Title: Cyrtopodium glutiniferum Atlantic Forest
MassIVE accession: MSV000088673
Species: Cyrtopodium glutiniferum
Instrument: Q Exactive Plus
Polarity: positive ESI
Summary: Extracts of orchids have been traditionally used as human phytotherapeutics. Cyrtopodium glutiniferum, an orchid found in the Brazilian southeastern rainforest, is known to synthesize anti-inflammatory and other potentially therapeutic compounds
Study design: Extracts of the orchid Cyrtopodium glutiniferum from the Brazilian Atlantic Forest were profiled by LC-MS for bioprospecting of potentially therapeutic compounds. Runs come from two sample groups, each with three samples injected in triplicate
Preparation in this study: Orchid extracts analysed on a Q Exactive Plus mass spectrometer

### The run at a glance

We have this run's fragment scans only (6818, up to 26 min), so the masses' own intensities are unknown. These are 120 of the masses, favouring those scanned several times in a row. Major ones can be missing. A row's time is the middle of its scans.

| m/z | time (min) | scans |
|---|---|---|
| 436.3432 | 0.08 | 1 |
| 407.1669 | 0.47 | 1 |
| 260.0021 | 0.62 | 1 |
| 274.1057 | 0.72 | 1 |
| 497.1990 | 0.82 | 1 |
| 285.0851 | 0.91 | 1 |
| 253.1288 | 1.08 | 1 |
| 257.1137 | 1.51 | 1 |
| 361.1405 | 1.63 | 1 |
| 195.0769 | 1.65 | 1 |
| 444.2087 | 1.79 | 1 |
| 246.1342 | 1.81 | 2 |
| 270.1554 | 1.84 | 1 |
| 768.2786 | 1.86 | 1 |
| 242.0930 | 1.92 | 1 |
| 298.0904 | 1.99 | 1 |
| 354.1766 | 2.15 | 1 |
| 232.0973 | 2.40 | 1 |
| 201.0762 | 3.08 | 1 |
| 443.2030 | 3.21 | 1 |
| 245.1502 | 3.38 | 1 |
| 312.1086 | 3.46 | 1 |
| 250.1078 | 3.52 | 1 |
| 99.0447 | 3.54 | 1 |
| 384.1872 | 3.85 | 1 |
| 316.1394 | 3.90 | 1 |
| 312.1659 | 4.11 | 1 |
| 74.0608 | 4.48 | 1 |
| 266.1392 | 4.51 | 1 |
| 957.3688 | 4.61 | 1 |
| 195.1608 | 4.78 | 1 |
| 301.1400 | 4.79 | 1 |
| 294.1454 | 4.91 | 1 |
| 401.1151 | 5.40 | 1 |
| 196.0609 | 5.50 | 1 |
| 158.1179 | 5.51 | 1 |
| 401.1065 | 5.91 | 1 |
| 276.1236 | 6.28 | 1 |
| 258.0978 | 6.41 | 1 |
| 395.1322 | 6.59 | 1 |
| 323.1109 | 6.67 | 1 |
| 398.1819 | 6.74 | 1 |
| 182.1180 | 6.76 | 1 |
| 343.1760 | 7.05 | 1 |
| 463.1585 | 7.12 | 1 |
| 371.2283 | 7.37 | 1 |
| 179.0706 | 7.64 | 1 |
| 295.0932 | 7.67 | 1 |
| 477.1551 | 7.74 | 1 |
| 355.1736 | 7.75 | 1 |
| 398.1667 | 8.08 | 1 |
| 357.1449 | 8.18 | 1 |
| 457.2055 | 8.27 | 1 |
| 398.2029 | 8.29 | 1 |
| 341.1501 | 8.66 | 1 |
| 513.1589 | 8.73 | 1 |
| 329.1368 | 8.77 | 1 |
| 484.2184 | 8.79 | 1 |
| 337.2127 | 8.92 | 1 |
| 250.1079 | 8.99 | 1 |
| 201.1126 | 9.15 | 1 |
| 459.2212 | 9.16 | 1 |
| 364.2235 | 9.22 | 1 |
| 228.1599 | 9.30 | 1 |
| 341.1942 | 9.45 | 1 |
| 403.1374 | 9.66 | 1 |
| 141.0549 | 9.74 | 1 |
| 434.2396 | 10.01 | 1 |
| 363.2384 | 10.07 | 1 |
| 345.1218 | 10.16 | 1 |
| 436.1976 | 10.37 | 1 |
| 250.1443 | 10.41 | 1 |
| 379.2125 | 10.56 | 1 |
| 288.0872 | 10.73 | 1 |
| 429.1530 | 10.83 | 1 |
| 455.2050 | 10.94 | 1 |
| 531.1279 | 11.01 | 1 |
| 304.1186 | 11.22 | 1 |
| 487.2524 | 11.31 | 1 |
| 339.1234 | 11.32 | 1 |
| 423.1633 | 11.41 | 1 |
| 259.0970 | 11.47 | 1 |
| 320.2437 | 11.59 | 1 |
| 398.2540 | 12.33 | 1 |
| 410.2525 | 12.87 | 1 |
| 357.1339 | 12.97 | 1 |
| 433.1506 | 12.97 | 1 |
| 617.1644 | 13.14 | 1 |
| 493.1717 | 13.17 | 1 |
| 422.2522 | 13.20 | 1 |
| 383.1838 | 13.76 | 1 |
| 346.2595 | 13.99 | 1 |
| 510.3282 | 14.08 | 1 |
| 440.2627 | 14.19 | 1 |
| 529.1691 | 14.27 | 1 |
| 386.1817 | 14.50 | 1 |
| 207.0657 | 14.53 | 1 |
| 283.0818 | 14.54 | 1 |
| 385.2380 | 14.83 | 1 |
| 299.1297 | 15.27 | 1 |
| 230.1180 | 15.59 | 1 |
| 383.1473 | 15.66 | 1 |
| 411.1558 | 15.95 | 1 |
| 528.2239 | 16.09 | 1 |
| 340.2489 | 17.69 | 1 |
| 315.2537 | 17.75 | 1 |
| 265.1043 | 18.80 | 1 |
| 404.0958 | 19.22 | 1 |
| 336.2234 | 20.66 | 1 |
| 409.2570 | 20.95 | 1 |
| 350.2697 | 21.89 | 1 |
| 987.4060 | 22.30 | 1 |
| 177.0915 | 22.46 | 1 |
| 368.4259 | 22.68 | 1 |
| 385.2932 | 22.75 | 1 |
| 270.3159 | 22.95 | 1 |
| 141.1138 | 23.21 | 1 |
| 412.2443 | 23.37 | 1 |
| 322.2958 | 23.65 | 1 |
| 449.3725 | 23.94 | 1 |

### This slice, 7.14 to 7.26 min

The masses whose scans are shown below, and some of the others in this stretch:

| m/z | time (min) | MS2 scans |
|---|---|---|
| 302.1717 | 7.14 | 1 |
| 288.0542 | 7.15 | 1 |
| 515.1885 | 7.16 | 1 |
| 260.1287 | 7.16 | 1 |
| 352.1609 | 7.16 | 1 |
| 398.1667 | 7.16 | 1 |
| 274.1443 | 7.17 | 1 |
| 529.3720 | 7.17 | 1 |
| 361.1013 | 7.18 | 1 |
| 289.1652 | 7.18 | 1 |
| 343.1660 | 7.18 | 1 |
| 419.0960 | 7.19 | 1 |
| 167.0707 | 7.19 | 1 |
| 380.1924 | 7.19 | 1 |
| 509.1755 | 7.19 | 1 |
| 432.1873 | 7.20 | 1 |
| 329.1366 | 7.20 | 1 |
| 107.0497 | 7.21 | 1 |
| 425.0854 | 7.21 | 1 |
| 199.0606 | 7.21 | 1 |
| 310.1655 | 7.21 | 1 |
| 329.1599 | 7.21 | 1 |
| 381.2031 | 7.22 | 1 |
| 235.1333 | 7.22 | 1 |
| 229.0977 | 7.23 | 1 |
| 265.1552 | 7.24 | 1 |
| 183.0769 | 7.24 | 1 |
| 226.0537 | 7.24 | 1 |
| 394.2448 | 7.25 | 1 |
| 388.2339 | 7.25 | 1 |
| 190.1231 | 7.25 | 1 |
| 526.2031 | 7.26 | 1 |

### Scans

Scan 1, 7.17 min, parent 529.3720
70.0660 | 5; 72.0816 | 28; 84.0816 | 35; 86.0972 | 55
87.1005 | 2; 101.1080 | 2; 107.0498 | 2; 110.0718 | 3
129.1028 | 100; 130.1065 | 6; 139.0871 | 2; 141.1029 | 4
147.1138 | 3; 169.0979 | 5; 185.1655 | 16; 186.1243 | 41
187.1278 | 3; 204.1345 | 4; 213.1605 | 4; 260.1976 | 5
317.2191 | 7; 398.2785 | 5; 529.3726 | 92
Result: Ion C25H49N6O6+, likely [M+H]+ of C25H48N6O6; structure open. Class: Carboxylic acids and derivatives.
Annotated peaks: m/z 529.3726 precursor; m/z 398.2785 C19H36N5O4+; m/z 317.2191 C14H29N4O4+; m/z 260.1976 C12H26N3O3+; m/z 213.1605 C11H21N2O2+; m/z 204.1345 C8H18N3O3+; m/z 186.1243 C8H16N3O2+; m/z 185.1655 C10H21N2O+; m/z 169.0979 C8H13N2O2+; m/z 129.1028 C6H13N2O+; m/z 86.0972 C5H12N+; m/z 84.0816 C5H10N+; m/z 72.0816 C4H10N+; m/z 70.0660 C4H8N+

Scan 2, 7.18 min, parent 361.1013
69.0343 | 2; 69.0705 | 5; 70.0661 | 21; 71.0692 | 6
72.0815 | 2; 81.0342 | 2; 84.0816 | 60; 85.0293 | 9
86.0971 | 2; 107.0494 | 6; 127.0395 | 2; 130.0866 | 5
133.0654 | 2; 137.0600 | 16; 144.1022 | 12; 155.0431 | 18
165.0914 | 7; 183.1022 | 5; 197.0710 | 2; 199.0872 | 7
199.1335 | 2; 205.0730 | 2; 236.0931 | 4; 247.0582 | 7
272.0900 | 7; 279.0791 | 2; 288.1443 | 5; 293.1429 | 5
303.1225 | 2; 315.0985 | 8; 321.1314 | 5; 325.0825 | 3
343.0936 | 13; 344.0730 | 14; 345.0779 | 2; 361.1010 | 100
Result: Ion C15H18N2NaO7+, likely [M+Na]+ of C15H18N2O7; structure open. This scan alone may not settle the call.
Annotated peaks: m/z 361.1010 precursor; m/z 272.0900 C13H15NNaO4+ loss of C2H3NO3; m/z 236.0931 C12H14NO4+; m/z 199.0872 C12H11N2O+; m/z 183.1022 C10H15O3+; m/z 165.0914 C10H13O2+; m/z 155.0431 C4H8N2NaO3+; m/z 144.1022 C7H14NO2+; m/z 137.0600 C8H9O2+; m/z 133.0654 C9H9O+; m/z 130.0866 C6H12NO2+; m/z 107.0494 C7H7O+; m/z 85.0293 C4H5O2+; m/z 84.0816 C5H10N+; m/z 70.0661 C4H8N+; m/z 69.0705 C5H9+

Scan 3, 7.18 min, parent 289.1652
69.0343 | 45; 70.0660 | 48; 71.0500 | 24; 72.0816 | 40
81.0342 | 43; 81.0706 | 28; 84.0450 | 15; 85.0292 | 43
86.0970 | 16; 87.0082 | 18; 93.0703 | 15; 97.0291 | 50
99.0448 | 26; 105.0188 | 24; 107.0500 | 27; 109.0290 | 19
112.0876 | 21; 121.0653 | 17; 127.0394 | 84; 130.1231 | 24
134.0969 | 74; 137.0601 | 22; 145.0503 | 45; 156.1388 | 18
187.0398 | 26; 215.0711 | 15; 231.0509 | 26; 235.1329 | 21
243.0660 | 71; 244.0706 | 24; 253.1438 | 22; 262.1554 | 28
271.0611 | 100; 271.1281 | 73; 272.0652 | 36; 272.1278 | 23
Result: Precursor loses HCN to 262.1554, 2 H2O to 253.1438. By mass alone: 156.1388 C9H18NO+, 145.0503 C6H9O4+, 134.0969 C9H12N+, 130.1231 C7H16NO+, 127.0394 C6H7O3+, 112.0876 C5H10N3+, 105.0188 C3H5O4+, 99.0448 C5H7O2+, 97.0291 C5H5O2+, 93.0703 C7H9+, 87.0082 C3H3O3+, 86.0970 C5H12N+, 85.0292 C4H5O2+, 84.0450 C4H6NO+, 81.0706 C6H9+, 81.0342 C5H5O+, 72.0816 C4H10N+, 71.0500 C4H7O+, 69.0343 C4H5O+.

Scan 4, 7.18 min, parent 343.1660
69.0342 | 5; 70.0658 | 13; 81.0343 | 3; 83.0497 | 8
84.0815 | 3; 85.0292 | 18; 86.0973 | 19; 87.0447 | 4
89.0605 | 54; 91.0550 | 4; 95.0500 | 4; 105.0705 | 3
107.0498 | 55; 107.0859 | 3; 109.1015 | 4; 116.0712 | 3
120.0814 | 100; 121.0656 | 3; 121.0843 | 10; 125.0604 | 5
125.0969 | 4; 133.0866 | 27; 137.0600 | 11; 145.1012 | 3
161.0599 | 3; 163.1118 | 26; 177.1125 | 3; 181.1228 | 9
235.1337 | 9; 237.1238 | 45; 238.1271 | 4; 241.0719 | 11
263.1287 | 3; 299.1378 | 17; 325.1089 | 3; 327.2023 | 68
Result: Ion C19H23N2O4+, likely [M+H]+ of C19H22N2O4; structure open. Class: Carboxylic acids and derivatives.
Annotated peaks: m/z 237.1238 C12H17N2O3+; m/z 235.1337 C14H19O3+; m/z 181.1228 C11H17O2+; m/z 163.1118 C11H15O+; m/z 137.0600 C8H9O2+; m/z 125.0969 C8H13O+; m/z 125.0604 C7H9O2+; m/z 120.0814 C8H10N+; m/z 107.0498 C7H7O+; m/z 95.0500 C6H7O+; m/z 91.0550 C7H7+; m/z 87.0447 C4H7O2+; m/z 86.0973 C5H12N+; m/z 85.0292 C4H5O2+; m/z 83.0497 C5H7O+; m/z 70.0658 C4H8N+; m/z 69.0342 C4H5O+

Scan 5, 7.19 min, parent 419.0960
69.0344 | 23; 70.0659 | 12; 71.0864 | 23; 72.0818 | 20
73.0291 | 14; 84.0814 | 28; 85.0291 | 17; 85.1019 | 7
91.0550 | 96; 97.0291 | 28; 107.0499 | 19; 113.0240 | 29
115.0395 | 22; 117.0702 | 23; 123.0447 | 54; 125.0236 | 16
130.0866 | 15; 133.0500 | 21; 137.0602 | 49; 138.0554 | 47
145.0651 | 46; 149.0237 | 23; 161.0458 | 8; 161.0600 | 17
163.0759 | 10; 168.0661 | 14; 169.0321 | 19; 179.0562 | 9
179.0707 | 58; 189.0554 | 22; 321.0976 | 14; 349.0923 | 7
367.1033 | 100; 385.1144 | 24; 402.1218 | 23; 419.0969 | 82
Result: By mass alone: 168.0661 C8H10NO3+, 149.0237 C8H5O3+, 145.0651 C10H9O+, 138.0554 C7H8NO2+, 133.0500 C5H9O4+, 130.0866 C6H12NO2+, 125.0236 C6H5O3+, 123.0447 C7H7O2+, 117.0702 C9H9+, 115.0395 C5H7O3+, 113.0240 C5H5O3+, 107.0499 C7H7O+, 97.0291 C5H5O2+, 91.0550 C7H7+, 85.1019 C6H13+, 85.0291 C4H5O2+, 84.0814 C5H10N+, 73.0291 C3H5O2+, 71.0864 C5H11+, 70.0659 C4H8N+.

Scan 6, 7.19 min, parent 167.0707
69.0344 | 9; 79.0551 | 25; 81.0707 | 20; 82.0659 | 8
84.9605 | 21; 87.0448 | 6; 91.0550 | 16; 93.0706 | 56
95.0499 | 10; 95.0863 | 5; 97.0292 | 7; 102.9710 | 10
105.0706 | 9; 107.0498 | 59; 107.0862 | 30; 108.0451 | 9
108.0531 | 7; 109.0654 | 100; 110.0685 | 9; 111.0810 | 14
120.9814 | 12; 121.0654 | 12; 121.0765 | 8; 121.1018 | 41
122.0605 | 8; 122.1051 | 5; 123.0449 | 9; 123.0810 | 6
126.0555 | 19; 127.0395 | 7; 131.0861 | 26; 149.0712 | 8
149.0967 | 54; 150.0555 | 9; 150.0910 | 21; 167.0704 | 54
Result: Composition C9H11O3+; not identified further.
Annotated peaks: m/z 167.0704 precursor; m/z 127.0395 C6H7O3+ loss of C3H4; m/z 123.0810 C8H11O+ loss of CO2; m/z 123.0449 C7H7O2+ loss of C2H4O; m/z 121.0654 C8H9O+ loss of CH2O2; m/z 111.0810 C7H11O+ loss of C2O2; m/z 109.0654 C7H9O+ loss of C2H2O2; m/z 107.0498 C7H7O+ loss of C2H4O2; m/z 105.0706 C8H9+ loss of CH2O3; m/z 97.0292 C5H5O2+ loss of C4H6O; m/z 95.0863 C7H11+ loss of C2O3; m/z 95.0499 C6H7O+ loss of C3H4O2; m/z 93.0706 C7H9+ loss of C2H2O3; m/z 91.0550 C7H7+ loss of C2H4O3; m/z 87.0448 C4H7O2+ loss of C5H4O; m/z 81.0707 C6H9+ loss of C3H2O3; m/z 79.0551 C6H7+ loss of C3H4O3; m/z 69.0344 C4H5O+ loss of C5H6O2

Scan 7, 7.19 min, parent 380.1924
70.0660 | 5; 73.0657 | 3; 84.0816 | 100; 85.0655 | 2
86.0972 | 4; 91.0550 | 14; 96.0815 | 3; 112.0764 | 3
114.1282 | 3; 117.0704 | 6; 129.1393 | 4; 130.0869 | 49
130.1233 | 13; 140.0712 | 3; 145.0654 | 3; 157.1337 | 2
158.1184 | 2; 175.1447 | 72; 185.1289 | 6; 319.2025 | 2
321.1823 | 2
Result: By mass alone: 130.1233 C7H16NO+, 130.0869 C6H12NO2+, 117.0704 C9H9+, 91.0550 C7H7+, 84.0816 C5H10N+.

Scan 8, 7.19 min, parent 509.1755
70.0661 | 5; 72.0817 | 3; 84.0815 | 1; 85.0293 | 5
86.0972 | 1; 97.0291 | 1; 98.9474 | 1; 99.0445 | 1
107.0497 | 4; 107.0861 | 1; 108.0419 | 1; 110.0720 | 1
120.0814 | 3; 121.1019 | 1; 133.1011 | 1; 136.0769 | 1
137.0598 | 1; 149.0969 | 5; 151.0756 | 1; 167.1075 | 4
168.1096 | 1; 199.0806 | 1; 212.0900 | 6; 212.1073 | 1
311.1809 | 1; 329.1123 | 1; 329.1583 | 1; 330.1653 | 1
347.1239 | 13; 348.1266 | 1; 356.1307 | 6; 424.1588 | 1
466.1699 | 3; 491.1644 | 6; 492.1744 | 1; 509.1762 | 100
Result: Best ion formula, uncertain: C21H30N2NaO11+. This ion alone may not settle the call.
Annotated peaks: m/z 509.1762 precursor; m/z 466.1699 C20H29NNaO10+ loss of HNCO; m/z 424.1588 C18H27NNaO9+ loss of C3H3NO2; m/z 347.1239 C15H20N2NaO6+; m/z 329.1583 C14H26NaO7+; m/z 329.1123 C15H18N2NaO5+; m/z 212.1073 C14H14NO+; m/z 212.0900 C8H15NNaO4+; m/z 167.1075 C10H15O2+; m/z 151.0756 C9H11O2+; m/z 149.0969 C10H13O+; m/z 137.0598 C8H9O2+; m/z 136.0769 C8H10NO+; m/z 133.1011 C10H13+; m/z 121.1019 C9H13+; m/z 120.0814 C8H10N+; m/z 108.0419 C4H7NNaO+; m/z 107.0861 C8H11+; m/z 107.0497 C7H7O+; m/z 99.0445 C5H7O2+; m/z 97.0291 C5H5O2+; m/z 86.0972 C5H12N+; m/z 85.0293 C4H5O2+; m/z 84.0815 C5H10N+; m/z 72.0817 C4H10N+; m/z 70.0661 C4H8N+

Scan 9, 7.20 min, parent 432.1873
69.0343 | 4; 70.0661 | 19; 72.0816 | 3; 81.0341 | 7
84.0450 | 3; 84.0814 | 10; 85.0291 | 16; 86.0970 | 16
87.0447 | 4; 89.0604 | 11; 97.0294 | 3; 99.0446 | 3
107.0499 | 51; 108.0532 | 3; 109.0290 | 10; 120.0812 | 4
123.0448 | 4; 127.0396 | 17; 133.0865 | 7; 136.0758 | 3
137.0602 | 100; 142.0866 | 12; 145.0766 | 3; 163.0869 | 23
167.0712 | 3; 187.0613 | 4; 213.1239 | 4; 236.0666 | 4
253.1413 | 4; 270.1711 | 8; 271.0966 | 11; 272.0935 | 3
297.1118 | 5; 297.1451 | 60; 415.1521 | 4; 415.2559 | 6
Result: Best ion formula, uncertain: C19H30NO10+. This ion alone may not settle the call.
Annotated peaks: m/z 270.1711 C14H24NO4+; m/z 187.0613 C8H11O5+; m/z 142.0866 C7H12NO2+; m/z 137.0602 C8H9O2+; m/z 133.0865 C6H13O3+; m/z 127.0396 C6H7O3+; m/z 109.0290 C6H5O2+; m/z 107.0499 C7H7O+; m/z 89.0604 C4H9O2+; m/z 86.0970 C5H12N+; m/z 85.0291 C4H5O2+; m/z 84.0814 C5H10N+; m/z 81.0341 C5H5O+; m/z 70.0661 C4H8N+; m/z 69.0343 C4H5O+

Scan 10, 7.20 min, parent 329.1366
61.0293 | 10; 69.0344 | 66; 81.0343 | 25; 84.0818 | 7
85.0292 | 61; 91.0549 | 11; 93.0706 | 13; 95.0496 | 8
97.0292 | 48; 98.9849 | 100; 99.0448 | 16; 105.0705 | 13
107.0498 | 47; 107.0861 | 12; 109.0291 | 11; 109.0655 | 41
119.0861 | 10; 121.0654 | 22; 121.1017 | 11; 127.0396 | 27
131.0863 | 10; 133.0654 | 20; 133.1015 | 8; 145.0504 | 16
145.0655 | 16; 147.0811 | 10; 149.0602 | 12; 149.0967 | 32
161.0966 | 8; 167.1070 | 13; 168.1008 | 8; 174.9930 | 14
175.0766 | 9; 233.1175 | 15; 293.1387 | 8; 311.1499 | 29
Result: By mass alone: 161.0966 C11H13O+, 149.0967 C10H13O+, 145.0504 C6H9O4+, 133.1015 C10H13+, 131.0863 C10H11+, 127.0396 C6H7O3+, 121.1017 C9H13+, 121.0654 C8H9O+, 119.0861 C9H11+, 109.0655 C7H9O+, 109.0291 C6H5O2+, 107.0861 C8H11+, 107.0498 C7H7O+, 105.0705 C8H9+, 99.0448 C5H7O2+, 97.0292 C5H5O2+, 95.0496 C6H7O+, 93.0706 C7H9+, 91.0549 C7H7+, 85.0292 C4H5O2+, 81.0343 C5H5O+.

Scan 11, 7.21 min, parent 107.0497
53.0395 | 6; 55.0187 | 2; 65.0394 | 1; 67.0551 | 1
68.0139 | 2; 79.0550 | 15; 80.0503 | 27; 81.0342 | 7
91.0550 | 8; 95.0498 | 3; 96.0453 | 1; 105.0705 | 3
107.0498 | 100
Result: Composition C7H7O+; not identified further.

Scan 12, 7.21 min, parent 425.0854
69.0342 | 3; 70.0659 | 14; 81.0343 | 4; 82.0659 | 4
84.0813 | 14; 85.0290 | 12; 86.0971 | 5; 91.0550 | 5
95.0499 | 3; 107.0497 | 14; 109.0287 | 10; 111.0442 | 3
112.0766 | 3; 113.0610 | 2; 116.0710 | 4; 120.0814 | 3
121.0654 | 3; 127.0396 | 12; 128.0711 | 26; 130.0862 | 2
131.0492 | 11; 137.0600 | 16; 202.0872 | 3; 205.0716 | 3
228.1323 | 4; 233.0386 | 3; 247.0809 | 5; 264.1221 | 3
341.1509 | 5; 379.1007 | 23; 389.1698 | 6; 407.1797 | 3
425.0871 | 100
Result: By mass alone: 128.0711 C6H10NO2+, 127.0396 C6H7O3+, 121.0654 C8H9O+, 120.0814 C8H10N+, 116.0710 C5H10NO2+, 112.0766 C6H10NO+, 109.0287 C6H5O2+, 107.0497 C7H7O+, 95.0499 C6H7O+, 91.0550 C7H7+, 86.0971 C5H12N+, 85.0290 C4H5O2+, 84.0813 C5H10N+, 82.0659 C5H8N+, 81.0343 C5H5O+, 70.0659 C4H8N+, 69.0342 C4H5O+.

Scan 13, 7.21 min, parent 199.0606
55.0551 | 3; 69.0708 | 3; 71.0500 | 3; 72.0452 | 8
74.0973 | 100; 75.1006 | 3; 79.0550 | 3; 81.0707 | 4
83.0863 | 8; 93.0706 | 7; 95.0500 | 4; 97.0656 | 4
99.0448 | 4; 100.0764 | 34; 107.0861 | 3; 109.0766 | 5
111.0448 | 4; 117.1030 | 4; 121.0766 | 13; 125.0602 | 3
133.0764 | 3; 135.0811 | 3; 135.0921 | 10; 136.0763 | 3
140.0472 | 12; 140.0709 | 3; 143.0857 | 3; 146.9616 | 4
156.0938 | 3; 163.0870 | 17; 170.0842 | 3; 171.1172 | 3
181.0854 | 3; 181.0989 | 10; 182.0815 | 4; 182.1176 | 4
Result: Ion C9H11O5+, likely [M+H]+ of C9H10O5; structure open. Some main peaks are unassigned, so the spectrum may be mixed.

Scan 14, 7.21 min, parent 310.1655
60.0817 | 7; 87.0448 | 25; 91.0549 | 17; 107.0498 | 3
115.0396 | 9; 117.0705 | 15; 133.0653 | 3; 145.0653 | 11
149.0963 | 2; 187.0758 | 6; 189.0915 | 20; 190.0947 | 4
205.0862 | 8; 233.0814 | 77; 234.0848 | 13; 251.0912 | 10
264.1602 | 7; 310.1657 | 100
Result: Composition C16H24NO5+; not identified further.
Annotated peaks: m/z 310.1657 precursor; m/z 264.1602 C15H22NO3+ loss of CH2O2; m/z 233.0814 C13H13O4+; m/z 205.0862 C12H13O3+; m/z 189.0915 C12H13O2+; m/z 145.0653 C10H9O+; m/z 133.0653 C9H9O+; m/z 117.0705 C9H9+; m/z 115.0396 C5H7O3+; m/z 91.0549 C7H7+; m/z 87.0448 C4H7O2+; m/z 60.0817 C3H10N+

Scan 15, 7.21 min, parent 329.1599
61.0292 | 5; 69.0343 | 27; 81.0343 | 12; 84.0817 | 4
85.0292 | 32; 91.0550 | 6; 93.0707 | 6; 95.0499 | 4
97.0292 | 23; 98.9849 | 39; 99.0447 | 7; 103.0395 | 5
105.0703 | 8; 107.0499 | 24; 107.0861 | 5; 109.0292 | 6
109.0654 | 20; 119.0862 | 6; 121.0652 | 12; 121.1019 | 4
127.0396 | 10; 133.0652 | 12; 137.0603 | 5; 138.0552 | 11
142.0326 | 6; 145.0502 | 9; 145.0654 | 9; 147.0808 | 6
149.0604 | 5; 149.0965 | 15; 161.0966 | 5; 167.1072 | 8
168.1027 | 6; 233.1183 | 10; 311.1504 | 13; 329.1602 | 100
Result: Precursor loses H2O to 311.1504, C6H10O5 to 167.1072, C6H12O6 to 149.0965. By mass alone: 161.0966 C11H13O+, 149.0965 C10H13O+, 147.0808 C10H11O+, 145.0502 C6H9O4+, 133.0652 C9H9O+, 127.0396 C6H7O3+, 121.1019 C9H13+, 121.0652 C8H9O+, 119.0862 C9H11+, 109.0654 C7H9O+, 109.0292 C6H5O2+, 107.0861 C8H11+, 107.0499 C7H7O+, 105.0703 C8H9+, 103.0395 C4H7O3+, 99.0447 C5H7O2+, 97.0292 C5H5O2+, 95.0499 C6H7O+, 93.0707 C7H9+, 91.0550 C7H7+, 85.0292 C4H5O2+, 84.0817 C5H10N+, 81.0343 C5H5O+, 69.0343 C4H5O+, 61.0292 C2H5O2+.

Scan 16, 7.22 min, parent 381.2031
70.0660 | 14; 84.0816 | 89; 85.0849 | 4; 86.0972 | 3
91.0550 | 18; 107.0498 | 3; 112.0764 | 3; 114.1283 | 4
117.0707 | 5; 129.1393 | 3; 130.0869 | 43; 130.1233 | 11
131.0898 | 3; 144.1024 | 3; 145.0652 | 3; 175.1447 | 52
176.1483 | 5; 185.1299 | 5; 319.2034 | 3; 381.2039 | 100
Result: Best formula C19H28N2O6 as [M+H]+; not identified further.
Annotated peaks: m/z 381.2039 precursor; m/z 185.1299 C9H17N2O2+; m/z 175.1447 C8H19N2O2+; m/z 130.1233 C7H16NO+; m/z 130.0869 C6H12NO2+; m/z 117.0707 C9H9+; m/z 114.1283 C7H16N+; m/z 91.0550 C7H7+; m/z 84.0816 C5H10N+; m/z 70.0660 C4H8N+

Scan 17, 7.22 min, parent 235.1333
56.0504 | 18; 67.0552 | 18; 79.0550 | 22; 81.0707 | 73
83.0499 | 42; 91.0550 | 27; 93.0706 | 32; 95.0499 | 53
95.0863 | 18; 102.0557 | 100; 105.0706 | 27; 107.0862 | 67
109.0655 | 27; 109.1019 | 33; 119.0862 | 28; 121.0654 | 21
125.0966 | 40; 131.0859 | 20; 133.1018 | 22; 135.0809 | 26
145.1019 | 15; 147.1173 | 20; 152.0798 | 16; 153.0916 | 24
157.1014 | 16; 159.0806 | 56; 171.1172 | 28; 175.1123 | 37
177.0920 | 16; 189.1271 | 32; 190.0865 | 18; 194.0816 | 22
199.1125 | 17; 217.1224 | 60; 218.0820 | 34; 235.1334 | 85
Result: Composition C14H19O3+; not identified further.
Annotated peaks: m/z 235.1334 precursor; m/z 199.1125 C14H15O+ loss of 2 H2O; m/z 177.0920 C11H13O2+ loss of C3H6O; m/z 175.1123 C12H15O+ loss of C2H4O2; m/z 171.1172 C13H15+ loss of CH2O2 + H2O; m/z 159.0806 C11H11O+ loss of C3H8O2; m/z 157.1014 C12H13+ loss of C2H6O3; m/z 153.0916 C9H13O2+ loss of C5H6O; m/z 147.1173 C11H15+ loss of C3H4O3; m/z 145.1019 C11H13+ loss of C3H6O3; m/z 135.0809 C9H11O+; m/z 133.1018 C10H13+; m/z 131.0859 C10H11+; m/z 125.0966 C8H13O+; m/z 121.0654 C8H9O+; m/z 119.0862 C9H11+; m/z 109.1019 C8H13+; m/z 109.0655 C7H9O+; m/z 107.0862 C8H11+; m/z 105.0706 C8H9+; m/z 95.0863 C7H11+; m/z 95.0499 C6H7O+; m/z 93.0706 C7H9+; m/z 91.0550 C7H7+; m/z 83.0499 C5H7O+; m/z 81.0707 C6H9+; m/z 79.0550 C6H7+; m/z 67.0552 C5H7+

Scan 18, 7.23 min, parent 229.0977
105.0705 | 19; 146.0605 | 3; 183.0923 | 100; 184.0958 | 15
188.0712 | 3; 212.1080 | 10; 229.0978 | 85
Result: Composition C13H13N2O2+; not identified further.
Annotated peaks: m/z 229.0978 precursor; m/z 183.0923 C12H11N2+ loss of CH2O2; m/z 105.0705 C8H9+
Possible structures for C13H12N2O2 [M+H]+ (probability): CC1=NC(C(=O)O)Cc2c1[nH]c1ccccc21 (0.48); 2-(ethynylamino)-3-(1H-indol-3-yl)propanoic acid, C#CNC(Cc1c[nH]c2ccccc12)C(=O)O (0.04); none of these (0.48)

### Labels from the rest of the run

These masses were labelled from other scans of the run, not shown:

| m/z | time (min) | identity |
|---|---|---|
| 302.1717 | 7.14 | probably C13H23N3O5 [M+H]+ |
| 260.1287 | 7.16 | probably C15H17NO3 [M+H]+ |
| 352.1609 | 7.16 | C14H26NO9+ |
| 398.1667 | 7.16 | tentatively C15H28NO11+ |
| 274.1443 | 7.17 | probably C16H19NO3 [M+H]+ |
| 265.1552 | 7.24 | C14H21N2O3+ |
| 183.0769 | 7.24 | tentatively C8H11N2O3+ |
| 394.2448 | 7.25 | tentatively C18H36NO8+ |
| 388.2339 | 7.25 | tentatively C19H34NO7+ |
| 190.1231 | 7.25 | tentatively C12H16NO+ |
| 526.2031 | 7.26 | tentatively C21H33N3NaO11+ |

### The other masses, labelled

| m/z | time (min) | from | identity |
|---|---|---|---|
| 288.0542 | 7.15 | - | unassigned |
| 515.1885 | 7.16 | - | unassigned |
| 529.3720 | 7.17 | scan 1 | probably C25H48N6O6 [M+H]+ |
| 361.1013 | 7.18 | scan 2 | probably C15H18N2O7 [M+Na]+ |
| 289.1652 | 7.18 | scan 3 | unassigned |
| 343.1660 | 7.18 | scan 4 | probably C19H22N2O4 [M+H]+ |
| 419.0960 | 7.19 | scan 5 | unassigned |
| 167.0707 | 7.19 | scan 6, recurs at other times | C9H11O3+ (perhaps background, or a peak's tail) |
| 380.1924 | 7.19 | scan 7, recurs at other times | unassigned (perhaps background, or a peak's tail) |
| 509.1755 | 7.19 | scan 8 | tentatively C21H30N2NaO11+ |
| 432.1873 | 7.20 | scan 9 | tentatively C19H30NO10+ |
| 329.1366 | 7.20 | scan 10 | unassigned |
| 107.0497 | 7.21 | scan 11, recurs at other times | probably C7H7O+ (perhaps background, or a peak's tail) |
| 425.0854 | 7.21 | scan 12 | unassigned |
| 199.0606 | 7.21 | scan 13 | probably C9H10O5 [M+H]+ (the spectrum may be mixed) |
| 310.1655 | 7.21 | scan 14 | C16H24NO5+ |
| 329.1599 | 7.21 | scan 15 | unassigned |
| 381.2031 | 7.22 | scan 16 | probably C19H28N2O6 [M+H]+ |
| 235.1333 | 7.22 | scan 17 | C14H19O3+ |
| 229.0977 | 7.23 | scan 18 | C13H13N2O2+ |
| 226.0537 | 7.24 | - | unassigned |